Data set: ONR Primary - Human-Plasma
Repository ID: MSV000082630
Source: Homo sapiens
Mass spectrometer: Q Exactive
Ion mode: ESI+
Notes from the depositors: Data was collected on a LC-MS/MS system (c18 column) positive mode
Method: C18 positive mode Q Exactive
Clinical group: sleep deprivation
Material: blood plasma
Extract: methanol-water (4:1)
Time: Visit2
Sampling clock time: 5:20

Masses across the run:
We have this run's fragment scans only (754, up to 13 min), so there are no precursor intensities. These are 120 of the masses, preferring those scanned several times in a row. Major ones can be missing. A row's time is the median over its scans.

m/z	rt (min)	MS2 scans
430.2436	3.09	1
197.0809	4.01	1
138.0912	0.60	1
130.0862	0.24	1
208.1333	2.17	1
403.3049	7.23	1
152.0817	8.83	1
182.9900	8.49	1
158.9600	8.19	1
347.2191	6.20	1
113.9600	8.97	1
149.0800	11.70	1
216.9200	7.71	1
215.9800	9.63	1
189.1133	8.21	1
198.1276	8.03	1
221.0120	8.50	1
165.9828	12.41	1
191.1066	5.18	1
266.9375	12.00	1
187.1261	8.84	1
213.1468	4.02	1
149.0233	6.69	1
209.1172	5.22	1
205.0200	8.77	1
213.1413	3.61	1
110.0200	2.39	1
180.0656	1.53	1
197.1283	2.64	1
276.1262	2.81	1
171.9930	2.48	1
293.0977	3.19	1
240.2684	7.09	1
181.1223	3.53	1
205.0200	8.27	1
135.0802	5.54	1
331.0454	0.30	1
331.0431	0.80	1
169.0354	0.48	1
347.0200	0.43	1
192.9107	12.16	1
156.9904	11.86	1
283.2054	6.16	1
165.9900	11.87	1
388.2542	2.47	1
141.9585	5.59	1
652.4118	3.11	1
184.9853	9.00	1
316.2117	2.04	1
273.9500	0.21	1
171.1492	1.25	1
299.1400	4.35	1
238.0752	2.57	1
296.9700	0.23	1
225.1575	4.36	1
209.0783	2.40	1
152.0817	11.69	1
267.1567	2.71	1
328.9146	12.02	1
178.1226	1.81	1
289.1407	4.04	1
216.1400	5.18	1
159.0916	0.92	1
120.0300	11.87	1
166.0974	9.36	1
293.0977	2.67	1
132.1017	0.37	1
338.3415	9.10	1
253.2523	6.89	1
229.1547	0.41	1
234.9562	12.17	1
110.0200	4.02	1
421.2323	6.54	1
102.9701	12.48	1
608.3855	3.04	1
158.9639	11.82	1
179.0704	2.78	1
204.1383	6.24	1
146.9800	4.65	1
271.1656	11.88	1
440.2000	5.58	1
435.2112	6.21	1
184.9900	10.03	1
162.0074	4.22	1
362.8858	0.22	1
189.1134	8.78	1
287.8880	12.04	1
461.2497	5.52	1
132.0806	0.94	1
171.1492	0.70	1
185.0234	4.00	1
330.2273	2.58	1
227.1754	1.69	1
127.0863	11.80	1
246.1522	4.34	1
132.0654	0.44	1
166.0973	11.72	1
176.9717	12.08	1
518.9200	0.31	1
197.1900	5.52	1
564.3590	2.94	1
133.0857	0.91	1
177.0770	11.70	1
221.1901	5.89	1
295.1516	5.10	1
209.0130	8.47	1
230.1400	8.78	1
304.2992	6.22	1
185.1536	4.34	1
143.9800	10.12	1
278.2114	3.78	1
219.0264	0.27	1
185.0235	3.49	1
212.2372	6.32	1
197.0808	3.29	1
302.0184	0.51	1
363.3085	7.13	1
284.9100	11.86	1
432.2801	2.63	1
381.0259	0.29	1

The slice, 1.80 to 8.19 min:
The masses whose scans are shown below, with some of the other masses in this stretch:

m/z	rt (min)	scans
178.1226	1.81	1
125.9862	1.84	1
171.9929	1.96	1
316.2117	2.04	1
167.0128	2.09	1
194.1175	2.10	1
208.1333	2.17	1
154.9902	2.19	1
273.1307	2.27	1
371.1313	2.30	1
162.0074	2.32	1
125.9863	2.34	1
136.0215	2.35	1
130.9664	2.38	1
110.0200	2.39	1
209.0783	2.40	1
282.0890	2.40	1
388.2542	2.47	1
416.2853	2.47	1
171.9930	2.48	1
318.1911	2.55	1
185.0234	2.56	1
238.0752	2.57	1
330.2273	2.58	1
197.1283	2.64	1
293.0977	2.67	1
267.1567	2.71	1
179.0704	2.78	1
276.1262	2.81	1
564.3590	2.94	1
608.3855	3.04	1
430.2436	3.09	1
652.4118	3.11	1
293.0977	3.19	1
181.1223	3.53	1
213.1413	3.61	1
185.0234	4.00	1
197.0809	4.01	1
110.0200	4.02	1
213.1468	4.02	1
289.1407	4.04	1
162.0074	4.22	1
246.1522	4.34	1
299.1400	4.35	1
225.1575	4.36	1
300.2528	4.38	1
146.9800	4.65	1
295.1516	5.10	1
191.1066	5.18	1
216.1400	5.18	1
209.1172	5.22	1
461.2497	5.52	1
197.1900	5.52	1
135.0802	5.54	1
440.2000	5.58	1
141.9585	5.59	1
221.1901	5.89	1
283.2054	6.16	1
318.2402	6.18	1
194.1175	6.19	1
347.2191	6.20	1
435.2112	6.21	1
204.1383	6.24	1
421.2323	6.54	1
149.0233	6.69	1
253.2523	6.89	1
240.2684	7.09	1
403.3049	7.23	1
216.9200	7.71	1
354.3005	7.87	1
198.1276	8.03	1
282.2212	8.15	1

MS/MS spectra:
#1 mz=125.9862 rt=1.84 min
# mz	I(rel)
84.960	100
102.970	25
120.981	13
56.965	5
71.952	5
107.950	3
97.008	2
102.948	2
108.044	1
Reads as calcium adduct ion (CaC3H4NO2+).

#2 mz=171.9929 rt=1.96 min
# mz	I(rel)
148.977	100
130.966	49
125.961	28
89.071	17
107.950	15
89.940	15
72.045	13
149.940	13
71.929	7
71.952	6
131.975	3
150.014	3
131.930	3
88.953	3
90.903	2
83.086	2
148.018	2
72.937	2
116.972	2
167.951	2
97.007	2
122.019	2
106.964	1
Reads as inorganic or metal-containing ion.

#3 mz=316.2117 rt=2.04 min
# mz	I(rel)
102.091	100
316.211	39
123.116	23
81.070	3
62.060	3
Likely formula C16H29NO5 ([M+H]+, ion C16H30NO5+). Likely class: Fatty Acyls.
Ranked candidates for C16H29NO5 [M+H]+:
  COC(=O)CCC(=O)OCCN1C(C)(C)CC(O)CC1(C)C 0.11
  CC1(C)CC(OC(=O)CCCC(=O)O)CC(C)(C)N1CCO (in silico) 0.03
  COC(=O)CCC(=O)OC1CC(C)(C)N(CCO)C(C)(C)C1 (in silico) 0.03
  none of these 0.83
Peak assignments:
  102.091: C5H12NO+
  123.116: C9H15+
  316.211: C16H30NO5+ (precursor)

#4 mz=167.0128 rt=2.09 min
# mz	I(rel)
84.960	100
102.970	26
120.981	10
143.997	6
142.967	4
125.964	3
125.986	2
Reads as inorganic or metal-containing ion.

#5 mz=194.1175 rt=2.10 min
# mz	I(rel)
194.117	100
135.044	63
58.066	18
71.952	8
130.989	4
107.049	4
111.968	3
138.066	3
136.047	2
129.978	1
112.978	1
Tentatively (4-carboxyphenyl)methyl-trimethylazanium, C[N+](C)(C)Cc1ccc(C(=O)O)cc1 or a related isomer (C11H16NO2, [M]+).
Ranked candidates for C11H16NO2 [M]+:
  (4-carboxyphenyl)methyl-trimethylazanium, C[N+](C)(C)Cc1ccc(C(=O)O)cc1 0.39
  (3-carboxyphenyl)methyl-trimethylazanium, C[N+](C)(C)Cc1cccc(C(=O)O)c1 0.06
  none of these 0.55
Peak assignments:
  58.066: C3H8N+
  107.049: C7H7O+ (loss of C4H9NO)
  135.044: C8H7O2+ (loss of C3H9N)
  194.117: C11H16NO2+ (precursor)

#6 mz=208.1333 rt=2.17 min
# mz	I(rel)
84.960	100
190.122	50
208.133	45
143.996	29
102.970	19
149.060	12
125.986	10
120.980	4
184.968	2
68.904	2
Composition C12H18NO2+; not identified further. A better scan would help confirm this. Some main peaks are unassigned, so the spectrum may be mixed.

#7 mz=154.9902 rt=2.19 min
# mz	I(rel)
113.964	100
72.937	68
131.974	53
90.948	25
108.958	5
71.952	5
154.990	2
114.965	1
Reads as inorganic or metal-containing ion.

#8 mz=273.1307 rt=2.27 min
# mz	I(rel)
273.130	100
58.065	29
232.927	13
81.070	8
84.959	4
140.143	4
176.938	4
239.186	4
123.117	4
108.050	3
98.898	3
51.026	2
Reads as inorganic or metal-containing ion. A better scan would help confirm this.

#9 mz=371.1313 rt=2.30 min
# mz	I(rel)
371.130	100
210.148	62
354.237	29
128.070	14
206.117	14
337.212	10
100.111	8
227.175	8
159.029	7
Low-mass fragments fit 159.029 C6H7O5+, 100.111 C6H14N+. Formula: undetermined. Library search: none.

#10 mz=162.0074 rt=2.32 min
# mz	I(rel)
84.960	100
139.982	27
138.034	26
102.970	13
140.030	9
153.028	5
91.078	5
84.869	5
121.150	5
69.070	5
Reads as inorganic or metal-containing ion.

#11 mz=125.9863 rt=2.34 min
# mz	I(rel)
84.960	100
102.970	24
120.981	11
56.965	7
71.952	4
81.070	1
Reads as calcium adduct ion (CaC3H4NO2+).

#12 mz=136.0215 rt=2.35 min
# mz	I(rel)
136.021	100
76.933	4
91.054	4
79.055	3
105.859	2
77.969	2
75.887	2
Best ion formula, uncertain: C7H6NS+.

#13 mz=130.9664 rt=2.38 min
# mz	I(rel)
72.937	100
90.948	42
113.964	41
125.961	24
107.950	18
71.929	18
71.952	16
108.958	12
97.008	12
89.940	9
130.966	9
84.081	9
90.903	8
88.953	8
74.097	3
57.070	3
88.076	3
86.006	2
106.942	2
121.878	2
Reads as inorganic or metal-containing ion.

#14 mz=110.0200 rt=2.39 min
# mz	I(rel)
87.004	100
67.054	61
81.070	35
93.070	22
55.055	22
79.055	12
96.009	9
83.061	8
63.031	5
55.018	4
Reads as inorganic or metal-containing ion. A better scan would help confirm this.

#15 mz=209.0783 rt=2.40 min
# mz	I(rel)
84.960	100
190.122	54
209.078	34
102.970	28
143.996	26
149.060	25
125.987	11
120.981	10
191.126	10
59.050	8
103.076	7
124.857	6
Best ion formula, uncertain: C9H14NaO4+. This ion alone may not settle the call. Some main peaks are unassigned, so the spectrum may be mixed.

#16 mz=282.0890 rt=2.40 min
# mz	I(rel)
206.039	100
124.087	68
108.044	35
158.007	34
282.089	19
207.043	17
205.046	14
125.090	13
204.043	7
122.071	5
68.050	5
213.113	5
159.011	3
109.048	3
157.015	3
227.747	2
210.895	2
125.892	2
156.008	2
Low-mass fragments fit 124.087 C6H10N3+, 122.071 C6H8N3+, 108.044 C6H6NO+. Formula: undetermined. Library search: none.

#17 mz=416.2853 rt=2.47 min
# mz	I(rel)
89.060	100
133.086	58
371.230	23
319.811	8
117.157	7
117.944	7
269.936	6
Likely formula C18H38O9 ([M+NH4]+, ion C18H42NO9+). Likely class: Organooxygen compounds.
Ranked candidates for C18H38O9 [M+NH4]+:
  3,6,9,12,15,18,21,24-octaoxahexacosan-1-ol, CCOCCOCCOCCOCCOCCOCCOCCOCCO 0.41
  none of these 0.59
Peak assignments:
  89.060: C4H9O2+
  133.086: C6H13O3+

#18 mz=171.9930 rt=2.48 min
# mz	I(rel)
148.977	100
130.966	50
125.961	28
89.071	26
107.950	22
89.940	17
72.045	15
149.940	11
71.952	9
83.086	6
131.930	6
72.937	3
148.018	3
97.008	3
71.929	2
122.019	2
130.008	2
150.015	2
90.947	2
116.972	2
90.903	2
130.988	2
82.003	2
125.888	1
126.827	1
Reads as inorganic or metal-containing ion.

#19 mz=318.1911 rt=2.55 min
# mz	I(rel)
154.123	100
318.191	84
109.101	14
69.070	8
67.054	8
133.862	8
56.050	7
Formula only (level 4): C15H27NO6, [M+H]+.
Peak assignments:
  56.050: C3H6N+
  67.054: C5H7+
  69.070: C5H9+
  109.101: C8H13+
  154.123: C9H16NO+
  318.191: C15H28NO6+ (precursor)

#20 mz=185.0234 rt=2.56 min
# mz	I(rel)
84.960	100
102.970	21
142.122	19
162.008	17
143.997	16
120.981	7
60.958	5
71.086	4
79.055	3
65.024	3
Reads as calcium adduct ion (CaC5H9N2O3+).

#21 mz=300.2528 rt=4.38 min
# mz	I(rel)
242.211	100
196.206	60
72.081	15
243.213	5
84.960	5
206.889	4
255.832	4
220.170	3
Likely formula C17H33NO3 ([M+H]+, ion C17H34NO3+). Likely class: Carboxylic acids and derivatives.
Peak assignments:
  72.081: C4H10N+
  196.206: C13H26N+
  242.211: C14H28NO2+ (loss of C3H6O)

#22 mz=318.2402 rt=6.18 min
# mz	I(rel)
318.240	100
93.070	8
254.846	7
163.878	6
Best ion formula, uncertain: C18H33NNaO2+. This ion alone may not settle the call.

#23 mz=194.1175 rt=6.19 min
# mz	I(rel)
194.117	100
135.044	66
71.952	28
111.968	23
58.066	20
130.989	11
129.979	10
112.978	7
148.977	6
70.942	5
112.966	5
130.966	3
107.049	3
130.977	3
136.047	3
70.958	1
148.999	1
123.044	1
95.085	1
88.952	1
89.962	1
Likely formula C11H16NO2 ([M]+, ion C11H16NO2+).
Ranked candidates for C11H16NO2 [M]+:
  (4-carboxyphenyl)methyl-trimethylazanium, C[N+](C)(C)Cc1ccc(C(=O)O)cc1 0.48
  (3-carboxyphenyl)methyl-trimethylazanium, C[N+](C)(C)Cc1cccc(C(=O)O)c1 0.03
  none of these 0.49
Peak assignments:
  58.066: C3H8N+
  107.049: C7H7O+ (loss of C4H9NO)
  135.044: C8H7O2+ (loss of C3H9N)
  194.117: C11H16NO2+ (precursor)

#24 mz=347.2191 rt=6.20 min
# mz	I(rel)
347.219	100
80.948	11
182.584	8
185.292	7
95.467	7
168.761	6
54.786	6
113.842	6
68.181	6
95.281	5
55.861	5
Best ion formula, uncertain: C19H32NaO4+. This ion alone may not settle the call.

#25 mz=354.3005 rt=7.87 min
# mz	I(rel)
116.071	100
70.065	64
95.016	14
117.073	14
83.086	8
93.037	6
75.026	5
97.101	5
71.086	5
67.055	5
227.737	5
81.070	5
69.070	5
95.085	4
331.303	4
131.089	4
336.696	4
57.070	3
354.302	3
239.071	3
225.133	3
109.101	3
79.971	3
Composition C21H40NO3+; not identified further.
Peak assignments:
  67.055: C5H7+
  69.070: C5H9+
  70.065: C4H8N+
  71.086: C5H11+
  81.070: C6H9+
  83.086: C6H11+
  95.085: C7H11+
  97.101: C7H13+
  116.071: C5H10NO2+
  354.302: C21H40NO3+ (precursor)

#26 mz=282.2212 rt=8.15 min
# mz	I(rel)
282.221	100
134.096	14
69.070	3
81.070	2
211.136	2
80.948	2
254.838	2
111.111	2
Composition C20H28N+; not identified further.
Ranked candidates for C20H27N [M+H]+:
  DBDPA, CC(C)(C)c1ccc(Nc2ccc(C(C)(C)C)cc2)cc1 0.09
  N-phenyl-4-(2,4,4-trimethylpentan-2-yl)aniline, CC(C)(C)CC(C)(C)c1ccc(Nc2ccccc2)cc1 0.05
  none of these 0.86
Peak assignments:
  69.070: C5H9+
  81.070: C6H9+
  134.096: C9H12N+
  211.136: C15H17N+•
  282.221: C20H28N+ (precursor)

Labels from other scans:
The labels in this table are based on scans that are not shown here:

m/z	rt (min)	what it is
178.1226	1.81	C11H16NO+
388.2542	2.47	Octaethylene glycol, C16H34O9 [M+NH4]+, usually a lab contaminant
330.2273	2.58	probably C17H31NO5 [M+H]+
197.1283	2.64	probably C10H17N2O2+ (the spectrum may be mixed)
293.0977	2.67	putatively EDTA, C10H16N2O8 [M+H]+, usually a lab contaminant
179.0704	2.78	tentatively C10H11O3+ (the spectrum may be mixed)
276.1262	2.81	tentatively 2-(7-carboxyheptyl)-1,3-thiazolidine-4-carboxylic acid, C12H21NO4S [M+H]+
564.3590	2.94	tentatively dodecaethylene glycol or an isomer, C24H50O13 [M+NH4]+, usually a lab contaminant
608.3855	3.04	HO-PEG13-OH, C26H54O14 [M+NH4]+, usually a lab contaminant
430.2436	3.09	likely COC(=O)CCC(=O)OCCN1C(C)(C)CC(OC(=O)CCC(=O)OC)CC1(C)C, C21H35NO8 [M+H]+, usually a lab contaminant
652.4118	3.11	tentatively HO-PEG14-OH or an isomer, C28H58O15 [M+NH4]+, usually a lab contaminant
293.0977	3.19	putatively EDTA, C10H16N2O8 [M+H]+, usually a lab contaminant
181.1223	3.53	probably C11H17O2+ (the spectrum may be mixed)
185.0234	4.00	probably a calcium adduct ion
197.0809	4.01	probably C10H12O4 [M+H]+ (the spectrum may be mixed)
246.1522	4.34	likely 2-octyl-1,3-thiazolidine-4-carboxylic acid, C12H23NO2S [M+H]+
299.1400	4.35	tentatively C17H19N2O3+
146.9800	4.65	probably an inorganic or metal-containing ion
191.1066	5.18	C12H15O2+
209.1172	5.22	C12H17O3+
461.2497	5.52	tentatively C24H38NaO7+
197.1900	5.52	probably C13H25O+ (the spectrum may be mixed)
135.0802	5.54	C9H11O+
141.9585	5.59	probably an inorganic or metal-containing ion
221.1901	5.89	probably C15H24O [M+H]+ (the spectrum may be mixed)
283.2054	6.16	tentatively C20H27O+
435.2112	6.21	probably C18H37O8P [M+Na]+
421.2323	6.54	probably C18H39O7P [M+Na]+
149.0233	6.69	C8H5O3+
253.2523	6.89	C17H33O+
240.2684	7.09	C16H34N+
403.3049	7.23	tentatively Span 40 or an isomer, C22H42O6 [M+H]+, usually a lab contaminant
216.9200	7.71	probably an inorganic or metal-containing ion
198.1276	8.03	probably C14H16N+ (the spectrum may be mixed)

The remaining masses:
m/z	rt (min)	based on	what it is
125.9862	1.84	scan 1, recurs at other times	probably a calcium adduct ion (perhaps background, or a peak's tail)
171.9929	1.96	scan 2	probably an inorganic or metal-containing ion
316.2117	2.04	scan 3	probably C16H29NO5 [M+H]+
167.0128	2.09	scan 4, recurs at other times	probably an inorganic or metal-containing ion (perhaps background, or a peak's tail)
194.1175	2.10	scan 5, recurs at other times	tentatively (4-carboxyphenyl)methyl-trimethylazanium or an isomer, C11H16NO2 [M]+, usually a lab contaminant (perhaps background, or a peak's tail)
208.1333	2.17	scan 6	probably C12H18NO2+ (the spectrum may be mixed)
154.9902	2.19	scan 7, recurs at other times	probably an inorganic or metal-containing ion (perhaps background, or a peak's tail)
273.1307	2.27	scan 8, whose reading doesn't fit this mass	unlabelled
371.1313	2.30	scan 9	unlabelled
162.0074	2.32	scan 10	probably an inorganic or metal-containing ion
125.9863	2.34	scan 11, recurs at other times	probably a calcium adduct ion (perhaps background, or a peak's tail)
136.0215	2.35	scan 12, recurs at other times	tentatively C7H6NS+ (perhaps background, or a peak's tail)
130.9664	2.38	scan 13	probably an inorganic or metal-containing ion
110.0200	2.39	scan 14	probably an inorganic or metal-containing ion
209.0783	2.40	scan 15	tentatively C9H14NaO4+ (the spectrum may be mixed)
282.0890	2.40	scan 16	unlabelled
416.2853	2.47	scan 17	probably C18H38O9 [M+NH4]+
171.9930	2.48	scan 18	probably an inorganic or metal-containing ion
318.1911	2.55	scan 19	probably C15H27NO6 [M+H]+
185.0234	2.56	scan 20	probably a calcium adduct ion
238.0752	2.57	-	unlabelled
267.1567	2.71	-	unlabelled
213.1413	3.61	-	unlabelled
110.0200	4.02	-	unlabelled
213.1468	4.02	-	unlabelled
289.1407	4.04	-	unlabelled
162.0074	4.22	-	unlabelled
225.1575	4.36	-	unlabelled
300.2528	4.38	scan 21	probably C17H33NO3 [M+H]+
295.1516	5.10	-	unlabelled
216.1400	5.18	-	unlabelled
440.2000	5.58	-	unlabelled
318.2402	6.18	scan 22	tentatively C18H33NNaO2+
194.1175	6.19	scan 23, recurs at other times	probably C11H16NO2 [M]+ (perhaps background, or a peak's tail)
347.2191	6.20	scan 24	tentatively C19H32NaO4+
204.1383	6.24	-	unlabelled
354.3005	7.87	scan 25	C21H40NO3+
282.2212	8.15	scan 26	C20H28N+